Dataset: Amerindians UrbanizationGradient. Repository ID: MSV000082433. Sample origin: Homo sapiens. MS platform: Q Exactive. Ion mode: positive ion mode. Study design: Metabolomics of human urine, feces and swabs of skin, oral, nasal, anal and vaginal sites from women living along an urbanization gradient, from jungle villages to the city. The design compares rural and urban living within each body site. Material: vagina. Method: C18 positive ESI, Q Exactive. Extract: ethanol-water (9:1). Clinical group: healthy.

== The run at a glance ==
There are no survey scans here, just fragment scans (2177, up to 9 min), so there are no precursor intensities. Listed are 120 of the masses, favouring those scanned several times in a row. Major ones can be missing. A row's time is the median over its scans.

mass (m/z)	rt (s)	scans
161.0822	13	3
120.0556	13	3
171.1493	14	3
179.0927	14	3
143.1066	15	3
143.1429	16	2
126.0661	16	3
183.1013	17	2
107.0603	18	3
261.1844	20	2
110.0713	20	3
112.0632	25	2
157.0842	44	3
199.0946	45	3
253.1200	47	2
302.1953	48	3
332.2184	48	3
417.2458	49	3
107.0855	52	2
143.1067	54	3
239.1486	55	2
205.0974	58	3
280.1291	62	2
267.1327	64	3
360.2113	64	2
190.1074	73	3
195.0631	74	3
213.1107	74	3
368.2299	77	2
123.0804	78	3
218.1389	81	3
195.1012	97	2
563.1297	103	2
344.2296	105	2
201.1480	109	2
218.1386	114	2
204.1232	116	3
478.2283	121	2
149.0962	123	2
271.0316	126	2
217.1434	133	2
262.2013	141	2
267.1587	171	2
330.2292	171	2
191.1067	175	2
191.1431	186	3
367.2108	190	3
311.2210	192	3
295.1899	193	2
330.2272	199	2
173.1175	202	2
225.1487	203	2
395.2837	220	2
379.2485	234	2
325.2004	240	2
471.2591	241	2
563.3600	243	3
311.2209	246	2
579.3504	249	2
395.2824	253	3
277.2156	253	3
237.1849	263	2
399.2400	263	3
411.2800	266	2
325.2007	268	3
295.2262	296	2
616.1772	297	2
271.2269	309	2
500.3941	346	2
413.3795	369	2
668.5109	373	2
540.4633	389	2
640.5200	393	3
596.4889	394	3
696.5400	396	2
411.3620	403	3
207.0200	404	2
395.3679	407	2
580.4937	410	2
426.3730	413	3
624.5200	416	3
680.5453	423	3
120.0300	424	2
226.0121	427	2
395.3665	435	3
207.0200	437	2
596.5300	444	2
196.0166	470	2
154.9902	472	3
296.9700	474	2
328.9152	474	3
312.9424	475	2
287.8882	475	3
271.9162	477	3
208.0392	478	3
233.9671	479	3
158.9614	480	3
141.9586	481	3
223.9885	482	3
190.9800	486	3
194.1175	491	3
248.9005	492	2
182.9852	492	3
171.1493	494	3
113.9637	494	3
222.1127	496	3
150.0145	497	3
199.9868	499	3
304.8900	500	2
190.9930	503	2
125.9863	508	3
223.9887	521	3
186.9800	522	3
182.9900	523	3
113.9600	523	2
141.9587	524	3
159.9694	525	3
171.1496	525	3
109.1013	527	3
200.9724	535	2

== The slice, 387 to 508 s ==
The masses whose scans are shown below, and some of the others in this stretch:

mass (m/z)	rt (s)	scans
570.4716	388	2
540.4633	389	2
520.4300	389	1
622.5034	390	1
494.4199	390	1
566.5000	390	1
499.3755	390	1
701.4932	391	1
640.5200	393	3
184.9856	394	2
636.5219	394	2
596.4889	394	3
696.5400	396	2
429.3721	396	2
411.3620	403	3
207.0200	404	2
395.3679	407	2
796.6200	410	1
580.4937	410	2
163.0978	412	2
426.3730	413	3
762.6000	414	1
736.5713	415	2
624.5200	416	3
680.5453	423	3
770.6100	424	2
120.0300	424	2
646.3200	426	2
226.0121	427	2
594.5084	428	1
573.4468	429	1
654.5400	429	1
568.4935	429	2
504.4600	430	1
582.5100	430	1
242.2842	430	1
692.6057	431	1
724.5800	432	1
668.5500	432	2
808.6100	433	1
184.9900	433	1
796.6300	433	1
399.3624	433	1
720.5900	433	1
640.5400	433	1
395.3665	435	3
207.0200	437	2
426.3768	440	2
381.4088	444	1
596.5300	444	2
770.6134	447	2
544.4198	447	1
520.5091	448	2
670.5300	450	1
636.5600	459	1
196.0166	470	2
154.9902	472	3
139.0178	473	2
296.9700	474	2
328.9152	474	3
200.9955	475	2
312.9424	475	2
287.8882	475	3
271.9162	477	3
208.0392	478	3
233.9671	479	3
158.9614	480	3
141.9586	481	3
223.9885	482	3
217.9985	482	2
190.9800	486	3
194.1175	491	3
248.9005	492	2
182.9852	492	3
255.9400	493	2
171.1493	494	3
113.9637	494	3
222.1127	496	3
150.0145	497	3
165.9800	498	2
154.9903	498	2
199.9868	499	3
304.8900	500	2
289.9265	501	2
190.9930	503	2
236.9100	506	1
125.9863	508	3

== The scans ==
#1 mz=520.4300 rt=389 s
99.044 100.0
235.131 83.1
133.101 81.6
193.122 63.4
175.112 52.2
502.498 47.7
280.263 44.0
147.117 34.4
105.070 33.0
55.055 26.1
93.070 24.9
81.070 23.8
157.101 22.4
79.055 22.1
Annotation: Low-mass fragments fit 157.101 C12H13+, 147.117 C11H15+, 105.070 C8H9+, 93.070 C7H9+, 81.070 C6H9+, 79.055 C6H7+, 55.055 C4H7+. No confident formula. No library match.

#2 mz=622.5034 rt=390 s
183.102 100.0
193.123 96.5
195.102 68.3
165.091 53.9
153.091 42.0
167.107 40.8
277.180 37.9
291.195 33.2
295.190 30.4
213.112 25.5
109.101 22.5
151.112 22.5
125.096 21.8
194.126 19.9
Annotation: Best ion formula, uncertain: C37H68NO6+. Another ion of the same compound would help confirm this.
Assigned peaks: 109.101: C8H13+; 151.112: C10H15O+; 153.091: C9H13O2+; 165.091: C10H13O2+; 167.107: C10H15O2+; 183.102: C10H15O3+; 193.123: C12H17O2+; 195.102: C11H15O3+; 213.112: C11H17O4+; 277.180: C17H25O3+; 291.195: C18H27O3+; 295.190: C17H27O4+

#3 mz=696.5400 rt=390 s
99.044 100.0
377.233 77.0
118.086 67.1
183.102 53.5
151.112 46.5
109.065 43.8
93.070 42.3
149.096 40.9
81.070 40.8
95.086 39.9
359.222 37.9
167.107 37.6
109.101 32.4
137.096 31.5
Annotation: Best ion formula, uncertain: C40H74NO8+. A better scan would help confirm this.
Assigned peaks: 81.070: C6H9+; 93.070: C7H9+; 95.086: C7H11+; 99.044: C5H7O2+; 109.065: C7H9O+; 109.101: C8H13+; 118.086: C5H12NO2+; 137.096: C9H13O+; 149.096: C10H13O+; 151.112: C10H15O+; 167.107: C10H15O2+; 183.102: C10H15O3+; 359.222: C22H31O4+; 377.233: C22H33O5+

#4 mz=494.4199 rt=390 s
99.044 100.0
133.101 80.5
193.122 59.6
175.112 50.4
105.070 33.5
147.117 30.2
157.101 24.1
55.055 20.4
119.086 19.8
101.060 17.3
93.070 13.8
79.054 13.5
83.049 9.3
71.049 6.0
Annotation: Likely formula C30H52O4 ([M+NH4]+, ion C30H56NO4+).
Assigned peaks: 55.055: C4H7+; 71.049: C4H7O+; 79.054: C6H7+; 83.049: C5H7O+; 93.070: C7H9+; 99.044: C5H7O2+; 101.060: C5H9O2+; 105.070: C8H9+; 119.086: C9H11+; 147.117: C11H15+; 157.101: C12H13+; 175.112: C12H15O+; 193.122: C12H17O2+

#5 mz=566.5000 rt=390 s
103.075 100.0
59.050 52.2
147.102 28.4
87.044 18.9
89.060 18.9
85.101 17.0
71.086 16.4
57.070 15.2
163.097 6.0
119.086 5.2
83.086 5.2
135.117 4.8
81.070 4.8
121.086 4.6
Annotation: Best ion formula, uncertain: C31H68NO7+.
Assigned peaks: 57.070: C4H9+; 59.050: C3H7O+; 71.086: C5H11+; 81.070: C6H9+; 83.086: C6H11+; 85.101: C6H13+; 87.044: C4H7O2+; 103.075: C5H11O2+; 119.086: C9H11+; 147.102: C7H15O3+; 163.097: C7H15O4+
Structure candidates for C31H64O7 [M+NH4]+, most likely first: CCCCCCCCCCCCCCCCCCOCCOCCOCCOCCOCCOCCOC: 28%; something else: 72%

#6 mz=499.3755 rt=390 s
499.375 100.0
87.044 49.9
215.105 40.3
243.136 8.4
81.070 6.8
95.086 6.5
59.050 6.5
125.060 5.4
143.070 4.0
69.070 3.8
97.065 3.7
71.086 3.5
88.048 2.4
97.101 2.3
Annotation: Appears at about the same time as scan 4, and together they fit one molecule, C30H52O4, as [M+NH4]+ there and [M+Na]+ here. So this ion is probably C30H52NaO4+.
Assigned peaks: 59.050: C3H7O+; 69.070: C5H9+; 71.086: C5H11+; 81.070: C6H9+; 87.044: C4H7O2+; 95.086: C7H11+; 97.065: C6H9O+; 97.101: C7H13+; 125.060: C7H9O2+; 143.070: C7H11O3+; 215.105: C12H16NaO2+; 243.136: C14H20NaO2+; 499.375: C30H52NaO4+ (precursor)

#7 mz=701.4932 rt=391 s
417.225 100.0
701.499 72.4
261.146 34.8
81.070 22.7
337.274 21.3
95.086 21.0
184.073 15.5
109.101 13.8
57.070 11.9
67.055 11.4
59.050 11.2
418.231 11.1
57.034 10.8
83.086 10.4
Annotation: Low-mass fragments fit 109.101 C8H13+, 95.086 C7H11+, 83.086 C6H11+, 81.070 C6H9+, 67.055 C5H7+, 59.050 C3H7O+, 57.070 C4H9+, 57.034 C3H5O+. No confident formula. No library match.

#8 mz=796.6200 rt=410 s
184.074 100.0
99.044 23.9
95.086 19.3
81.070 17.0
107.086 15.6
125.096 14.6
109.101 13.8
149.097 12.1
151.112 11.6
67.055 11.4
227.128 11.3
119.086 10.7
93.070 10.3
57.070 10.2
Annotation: ether phosphatidylcholine; PC O-38:4; C46H86NO7P; [M+H]+. Only the total of carbons and double bonds is known.
Assigned peaks: 57.070: C4H9+; 67.055: C5H7+; 81.070: C6H9+; 93.070: C7H9+; 95.086: C7H11+; 99.044: C5H7O2+; 107.086: C8H11+; 109.101: C8H13+; 119.086: C9H11+; 149.097: C10H13O+; 151.112: C10H15O+; 184.074: C5H15NO4P+; 227.128: C12H19O4+

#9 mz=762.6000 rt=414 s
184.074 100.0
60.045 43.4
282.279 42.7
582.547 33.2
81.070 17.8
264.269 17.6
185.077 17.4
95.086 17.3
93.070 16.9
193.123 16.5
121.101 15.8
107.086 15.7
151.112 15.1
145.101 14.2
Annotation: phosphatidylcholine; PC 34:0; C42H84NO8P; [M+H]+. Only the total of carbons and double bonds is known.
Assigned peaks: 60.045: C2H6NO+; 81.070: C6H9+; 93.070: C7H9+; 95.086: C7H11+; 107.086: C8H11+; 145.101: C11H13+; 151.112: C10H15O+; 184.074: C5H15NO4P+; 193.123: C12H17O2+; 264.269: C18H34N+; 282.279: C18H36NO+; 582.547: C36H72NO4+ (loss of C6H13O4P)

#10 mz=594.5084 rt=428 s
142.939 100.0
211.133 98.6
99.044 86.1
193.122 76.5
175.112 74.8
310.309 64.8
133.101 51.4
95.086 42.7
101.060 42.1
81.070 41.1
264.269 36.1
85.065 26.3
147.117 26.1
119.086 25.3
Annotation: Best ion formula, uncertain: C36H68NO5+. A better scan would help confirm this.
Assigned peaks: 81.070: C6H9+; 85.065: C5H9O+; 95.086: C7H11+; 99.044: C5H7O2+; 101.060: C5H9O2+; 119.086: C9H11+; 147.117: C11H15+; 175.112: C12H15O+; 193.122: C12H17O2+; 211.133: C12H19O3+; 264.269: C18H34N+

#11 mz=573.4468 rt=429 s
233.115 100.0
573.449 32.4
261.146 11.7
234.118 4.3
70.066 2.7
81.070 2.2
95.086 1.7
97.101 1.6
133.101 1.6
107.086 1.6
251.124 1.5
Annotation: Best ion formula, uncertain: C34H62NaO5+. Another ion of the same compound would help confirm this.
Assigned peaks: 233.115: C12H18NaO3+; 261.146: C14H22NaO3+; 573.449: C34H62NaO5+ (precursor)

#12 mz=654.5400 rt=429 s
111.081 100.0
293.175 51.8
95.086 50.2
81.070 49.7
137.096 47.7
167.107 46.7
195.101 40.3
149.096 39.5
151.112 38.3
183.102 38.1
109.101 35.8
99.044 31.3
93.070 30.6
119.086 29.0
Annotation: Best ion formula, uncertain: C37H72N3O6+. Another ion of the same compound would help confirm this.
Assigned peaks: 81.070: C6H9+; 93.070: C7H9+; 95.086: C7H11+; 99.044: C5H7O2+; 109.101: C8H13+; 111.081: C7H11O+; 119.086: C9H11+; 137.096: C9H13O+; 149.096: C10H13O+; 151.112: C10H15O+; 167.107: C10H15O2+; 183.102: C10H15O3+; 195.101: C11H15O3+; 293.175: C17H25O4+

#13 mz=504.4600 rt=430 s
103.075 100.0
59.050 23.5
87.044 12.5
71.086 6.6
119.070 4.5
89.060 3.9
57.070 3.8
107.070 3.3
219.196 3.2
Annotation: Tentative formulas, best first: C29H62NO5+ 0.60. The first would be C29H58O5 as [M+NH4]+. Under C29H62NO5+: assigned product ions: 119.070 C5H11O3+, 103.075 C5H11O2+, 87.044 C4H7O2+, 71.086 C5H11+, 59.050 C3H7O+. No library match.

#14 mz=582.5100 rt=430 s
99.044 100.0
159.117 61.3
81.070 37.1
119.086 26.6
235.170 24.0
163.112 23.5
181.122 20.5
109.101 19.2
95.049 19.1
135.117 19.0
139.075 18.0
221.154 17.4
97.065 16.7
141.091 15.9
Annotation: Tentative formulas, best first: C35H68NO5+ 0.85. The first would be C35H64O5 as [M+NH4]+. Under C35H68NO5+: assigned product ions: 235.170 C15H23O2+, 221.154 C14H21O2+, 181.122 C11H17O2+, 163.112 C11H15O+, 159.117 C12H15+, 141.091 C8H13O2+, 139.075 C8H11O2+, 119.086 C9H11+, 109.101 C8H13+, 99.044 C5H7O2+, 97.065 C6H9O+, 95.049 C6H7O+, 81.070 C6H9+. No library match.

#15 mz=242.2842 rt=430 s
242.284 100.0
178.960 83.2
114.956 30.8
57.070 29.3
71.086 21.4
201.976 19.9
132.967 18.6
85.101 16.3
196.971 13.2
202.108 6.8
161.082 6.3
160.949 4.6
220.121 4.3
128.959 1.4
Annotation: The ion is C16H36N+.

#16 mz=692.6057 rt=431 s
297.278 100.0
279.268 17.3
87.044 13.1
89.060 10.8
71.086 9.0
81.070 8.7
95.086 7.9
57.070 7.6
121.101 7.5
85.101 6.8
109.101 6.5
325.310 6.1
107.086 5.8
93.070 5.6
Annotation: Low-mass fragments fit 109.101 C8H13+, 107.086 C8H11+, 95.086 C7H11+, 93.070 C7H9+, 89.060 C4H9O2+, 87.044 C4H7O2+, 85.101 C6H13+, 81.070 C6H9+, 71.086 C5H11+, 57.070 C4H9+. Tentative formulas, best first: C39H82NO8+ 0.39. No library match.

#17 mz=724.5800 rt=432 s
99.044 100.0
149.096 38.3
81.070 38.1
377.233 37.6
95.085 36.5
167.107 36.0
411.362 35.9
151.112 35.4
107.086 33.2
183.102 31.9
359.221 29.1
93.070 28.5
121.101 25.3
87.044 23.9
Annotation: Low-mass fragments fit 107.086 C8H11+, 95.085 C7H11+, 93.070 C7H9+, 87.044 C4H7O2+, 81.070 C6H9+. No confident formula. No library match.

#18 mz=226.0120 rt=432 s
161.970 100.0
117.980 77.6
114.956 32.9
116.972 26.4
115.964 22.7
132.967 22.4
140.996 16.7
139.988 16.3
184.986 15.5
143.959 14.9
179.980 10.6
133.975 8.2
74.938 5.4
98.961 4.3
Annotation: Reads as inorganic or metal-containing ion.

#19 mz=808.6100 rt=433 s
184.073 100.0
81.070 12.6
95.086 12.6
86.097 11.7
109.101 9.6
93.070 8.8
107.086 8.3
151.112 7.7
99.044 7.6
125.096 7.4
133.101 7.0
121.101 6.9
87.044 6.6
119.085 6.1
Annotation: Low-mass fragments fit 119.085 C9H11+, 109.101 C8H13+, 107.086 C8H11+, 99.044 C5H7O2+, 95.086 C7H11+, 93.070 C7H9+, 87.044 C4H7O2+, 86.097 C5H12N+, 81.070 C6H9+. No confident formula. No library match.

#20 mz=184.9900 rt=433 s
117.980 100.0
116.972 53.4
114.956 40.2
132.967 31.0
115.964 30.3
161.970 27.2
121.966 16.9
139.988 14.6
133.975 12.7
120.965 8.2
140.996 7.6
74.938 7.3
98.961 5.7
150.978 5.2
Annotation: Reads as inorganic or metal-containing ion.

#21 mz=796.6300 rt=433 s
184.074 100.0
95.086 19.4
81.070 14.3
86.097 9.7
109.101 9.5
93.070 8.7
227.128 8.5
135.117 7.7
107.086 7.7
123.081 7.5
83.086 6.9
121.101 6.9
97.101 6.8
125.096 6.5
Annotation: Low-mass fragments fit 109.101 C8H13+, 107.086 C8H11+, 97.101 C7H13+, 95.086 C7H11+, 93.070 C7H9+, 86.097 C5H12N+, 83.086 C6H11+, 81.070 C6H9+. No confident formula. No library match.

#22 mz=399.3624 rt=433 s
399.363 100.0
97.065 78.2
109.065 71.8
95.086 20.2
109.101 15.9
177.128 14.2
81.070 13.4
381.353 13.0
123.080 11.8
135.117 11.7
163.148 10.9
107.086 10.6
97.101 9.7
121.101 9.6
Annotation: Tentatively campest-4-en-3-one, CC(C)C(C)CCC(C)C1CCC2C3CCC4=CC(=O)CCC4(C)C3CCC12C (C28H46O, [M+H]+). Class: Steroids and steroid derivatives.
Assigned peaks: 81.070: C6H9+; 95.086: C7H11+; 97.065: C6H9O+; 97.101: C7H13+; 107.086: C8H11+; 109.065: C7H9O+; 109.101: C8H13+; 123.080: C8H11O+; 163.148: C12H19+; 177.128: C12H17O+; 381.353: C28H45+ (loss of H2O); 399.363: C28H47O+ (precursor)
Structure candidates for C28H46O [M+H]+, most likely first: campest-4-en-3-one, CC(C)C(C)CCC(C)C1CCC2C3CCC4=CC(=O)CCC4(C)C3CCC12C: 69%; CCC(C)CCCC(C)C1CCC2C3CCC4=CC(=O)CCC4(C)C3CCC12C: 3%; something else: 28%

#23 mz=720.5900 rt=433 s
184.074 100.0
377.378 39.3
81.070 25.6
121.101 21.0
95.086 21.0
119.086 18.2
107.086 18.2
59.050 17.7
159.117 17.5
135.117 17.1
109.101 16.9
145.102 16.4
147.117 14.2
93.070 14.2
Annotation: Lipid: PC O-32:0 (C40H82NO7P, [M+H]+).
Assigned peaks: 59.050: C3H7O+; 81.070: C6H9+; 93.070: C7H9+; 95.086: C7H11+; 107.086: C8H11+; 109.101: C8H13+; 119.086: C9H11+; 145.102: C11H13+; 147.117: C11H15+; 159.117: C12H15+; 184.074: C5H15NO4P+; 377.378: C26H49O+

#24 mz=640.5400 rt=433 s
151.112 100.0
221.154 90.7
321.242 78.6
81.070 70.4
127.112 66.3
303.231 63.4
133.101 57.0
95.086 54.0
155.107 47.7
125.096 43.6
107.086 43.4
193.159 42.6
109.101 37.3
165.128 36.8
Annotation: Low-mass fragments fit 151.112 C10H15O+, 109.101 C8H13+, 107.086 C8H11+, 95.086 C7H11+, 81.070 C6H9+. No confident formula. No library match.

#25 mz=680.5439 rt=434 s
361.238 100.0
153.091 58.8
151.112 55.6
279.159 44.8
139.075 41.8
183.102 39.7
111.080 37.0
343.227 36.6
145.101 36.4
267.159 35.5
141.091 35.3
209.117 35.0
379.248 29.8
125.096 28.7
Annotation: Tentative formulas, best first: C40H74NO7+ 0.55. The first would be C40H73NO7 as [M+H]+. Under C40H74NO7+: fragments: 379.248 C22H35O5+, 361.238 C22H33O4+, 343.227 C22H31O3+, 279.159 C16H23O4+, 267.159 C15H23O4+, 209.117 C12H17O3+, 183.102 C10H15O3+, 153.091 C9H13O2+, 151.112 C10H15O+, 145.101 C11H13+, 141.091 C8H13O2+, 139.075 C8H11O2+, 111.080 C7H11O+. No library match.

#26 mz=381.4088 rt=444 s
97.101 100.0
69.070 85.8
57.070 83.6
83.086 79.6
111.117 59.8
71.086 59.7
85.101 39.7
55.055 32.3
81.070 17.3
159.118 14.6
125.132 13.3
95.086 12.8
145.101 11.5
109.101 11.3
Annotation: The ion is C26H53O+.
Assigned peaks: 55.055: C4H7+; 57.070: C4H9+; 69.070: C5H9+; 71.086: C5H11+; 81.070: C6H9+; 83.086: C6H11+; 85.101: C6H13+; 95.086: C7H11+; 97.101: C7H13+; 109.101: C8H13+; 111.117: C8H15+; 125.132: C9H17+

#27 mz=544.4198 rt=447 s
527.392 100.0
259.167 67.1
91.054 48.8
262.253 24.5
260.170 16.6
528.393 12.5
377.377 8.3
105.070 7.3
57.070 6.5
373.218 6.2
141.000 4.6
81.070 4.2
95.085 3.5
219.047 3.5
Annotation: Best ion formula, uncertain: C34H58NO2S+.
Assigned peaks: 57.070: C4H9+; 81.070: C6H9+; 91.054: C7H7+; 105.070: C8H9+; 141.000: C6H5O2S+; 262.253: C18H32N+; 373.218: C23H33O2S+ (loss of C11H25N); 377.377: C26H49O+ (loss of C8H9NOS); 527.392: C34H55O2S+ (loss of NH3)

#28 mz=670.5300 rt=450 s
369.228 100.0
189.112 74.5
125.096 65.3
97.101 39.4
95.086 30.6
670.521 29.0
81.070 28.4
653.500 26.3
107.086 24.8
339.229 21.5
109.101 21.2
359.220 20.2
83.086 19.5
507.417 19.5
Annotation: Low-mass fragments fit 109.101 C8H13+, 107.086 C8H11+, 97.101 C7H13+, 95.086 C7H11+, 83.086 C6H11+, 81.070 C6H9+. No confident formula. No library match.

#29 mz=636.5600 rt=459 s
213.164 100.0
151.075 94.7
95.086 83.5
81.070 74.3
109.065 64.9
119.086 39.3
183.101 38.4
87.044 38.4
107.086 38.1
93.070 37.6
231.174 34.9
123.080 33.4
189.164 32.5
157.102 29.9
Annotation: Low-mass fragments fit 157.102 C12H13+, 119.086 C9H11+, 107.086 C8H11+, 95.086 C7H11+, 93.070 C7H9+, 87.044 C4H7O2+, 81.070 C6H9+. No confident formula. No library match.

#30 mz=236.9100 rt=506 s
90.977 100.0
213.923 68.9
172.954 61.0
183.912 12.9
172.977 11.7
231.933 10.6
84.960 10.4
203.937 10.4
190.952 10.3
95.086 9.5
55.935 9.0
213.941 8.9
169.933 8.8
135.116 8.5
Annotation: Reads as inorganic or metal-containing ion.

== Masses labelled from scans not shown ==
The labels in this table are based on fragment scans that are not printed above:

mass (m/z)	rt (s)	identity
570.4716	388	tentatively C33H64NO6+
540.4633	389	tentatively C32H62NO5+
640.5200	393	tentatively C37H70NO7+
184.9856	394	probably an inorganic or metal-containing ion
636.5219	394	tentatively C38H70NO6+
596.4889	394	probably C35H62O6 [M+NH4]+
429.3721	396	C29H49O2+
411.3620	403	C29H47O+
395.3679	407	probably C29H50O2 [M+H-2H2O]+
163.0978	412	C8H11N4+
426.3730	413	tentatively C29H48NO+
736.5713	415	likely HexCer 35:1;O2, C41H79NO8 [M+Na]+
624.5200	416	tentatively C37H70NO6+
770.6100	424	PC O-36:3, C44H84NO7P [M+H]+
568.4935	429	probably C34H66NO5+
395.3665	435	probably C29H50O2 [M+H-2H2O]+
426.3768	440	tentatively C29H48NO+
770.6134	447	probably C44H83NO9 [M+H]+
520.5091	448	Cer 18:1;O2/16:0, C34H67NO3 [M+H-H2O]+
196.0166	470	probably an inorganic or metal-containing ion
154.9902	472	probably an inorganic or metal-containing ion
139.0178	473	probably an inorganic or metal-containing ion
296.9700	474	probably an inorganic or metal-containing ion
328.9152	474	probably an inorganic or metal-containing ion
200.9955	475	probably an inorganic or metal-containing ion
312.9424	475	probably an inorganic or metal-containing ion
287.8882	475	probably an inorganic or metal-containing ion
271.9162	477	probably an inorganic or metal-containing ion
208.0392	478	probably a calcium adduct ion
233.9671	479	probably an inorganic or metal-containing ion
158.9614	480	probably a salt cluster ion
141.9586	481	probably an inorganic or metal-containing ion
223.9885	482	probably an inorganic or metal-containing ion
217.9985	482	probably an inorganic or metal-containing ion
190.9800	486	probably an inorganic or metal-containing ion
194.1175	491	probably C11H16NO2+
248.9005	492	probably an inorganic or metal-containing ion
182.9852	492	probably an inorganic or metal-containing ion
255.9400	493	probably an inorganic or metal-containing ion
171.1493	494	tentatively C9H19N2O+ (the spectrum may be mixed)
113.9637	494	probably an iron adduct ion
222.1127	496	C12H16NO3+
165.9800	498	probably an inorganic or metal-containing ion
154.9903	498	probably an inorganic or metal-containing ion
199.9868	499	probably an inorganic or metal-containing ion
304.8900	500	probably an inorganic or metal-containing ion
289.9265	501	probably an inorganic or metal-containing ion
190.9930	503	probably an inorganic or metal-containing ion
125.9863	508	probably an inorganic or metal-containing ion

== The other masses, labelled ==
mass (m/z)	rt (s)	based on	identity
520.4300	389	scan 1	unassigned
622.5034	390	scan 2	tentatively C37H68NO6+
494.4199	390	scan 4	probably C30H52O4 [M+NH4]+
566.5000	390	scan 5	tentatively C31H68NO7+
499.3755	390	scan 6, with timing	probably [M+Na]+ of the molecule that gives 494.4199 (C30H52O4)
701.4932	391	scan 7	unassigned
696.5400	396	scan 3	tentatively C40H74NO8+
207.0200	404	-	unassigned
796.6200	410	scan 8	PC O-38:4, C46H86NO7P [M+H]+
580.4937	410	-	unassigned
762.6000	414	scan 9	PC 34:0, C42H84NO8P [M+H]+
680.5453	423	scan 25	unassigned
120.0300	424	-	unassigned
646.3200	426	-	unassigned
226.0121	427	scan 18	probably an inorganic or metal-containing ion
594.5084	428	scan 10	tentatively C36H68NO5+
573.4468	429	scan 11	tentatively C34H62NaO5+
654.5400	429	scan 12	tentatively C37H72N3O6+
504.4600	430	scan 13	unassigned
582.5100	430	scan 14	unassigned
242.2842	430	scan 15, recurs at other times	probably C16H36N+ (perhaps background, or a peak's tail)
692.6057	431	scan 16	unassigned
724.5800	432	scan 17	unassigned
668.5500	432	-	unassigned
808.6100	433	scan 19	unassigned
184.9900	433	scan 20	probably an inorganic or metal-containing ion
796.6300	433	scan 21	unassigned
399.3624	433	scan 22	tentatively campest-4-en-3-one, C28H46O [M+H]+
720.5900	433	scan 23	PC O-32:0, C40H82NO7P [M+H]+
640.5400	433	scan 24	unassigned
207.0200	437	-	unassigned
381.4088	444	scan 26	C26H53O+
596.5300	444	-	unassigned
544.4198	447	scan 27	tentatively C34H58NO2S+
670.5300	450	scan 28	unassigned
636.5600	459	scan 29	unassigned
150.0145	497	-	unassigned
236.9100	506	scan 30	probably an inorganic or metal-containing ion

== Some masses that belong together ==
- At 390 s, 2 masses probably come from one molecule, C30H52O4: 494.4199 [M+NH4]+ and 499.3755 [M+Na]+.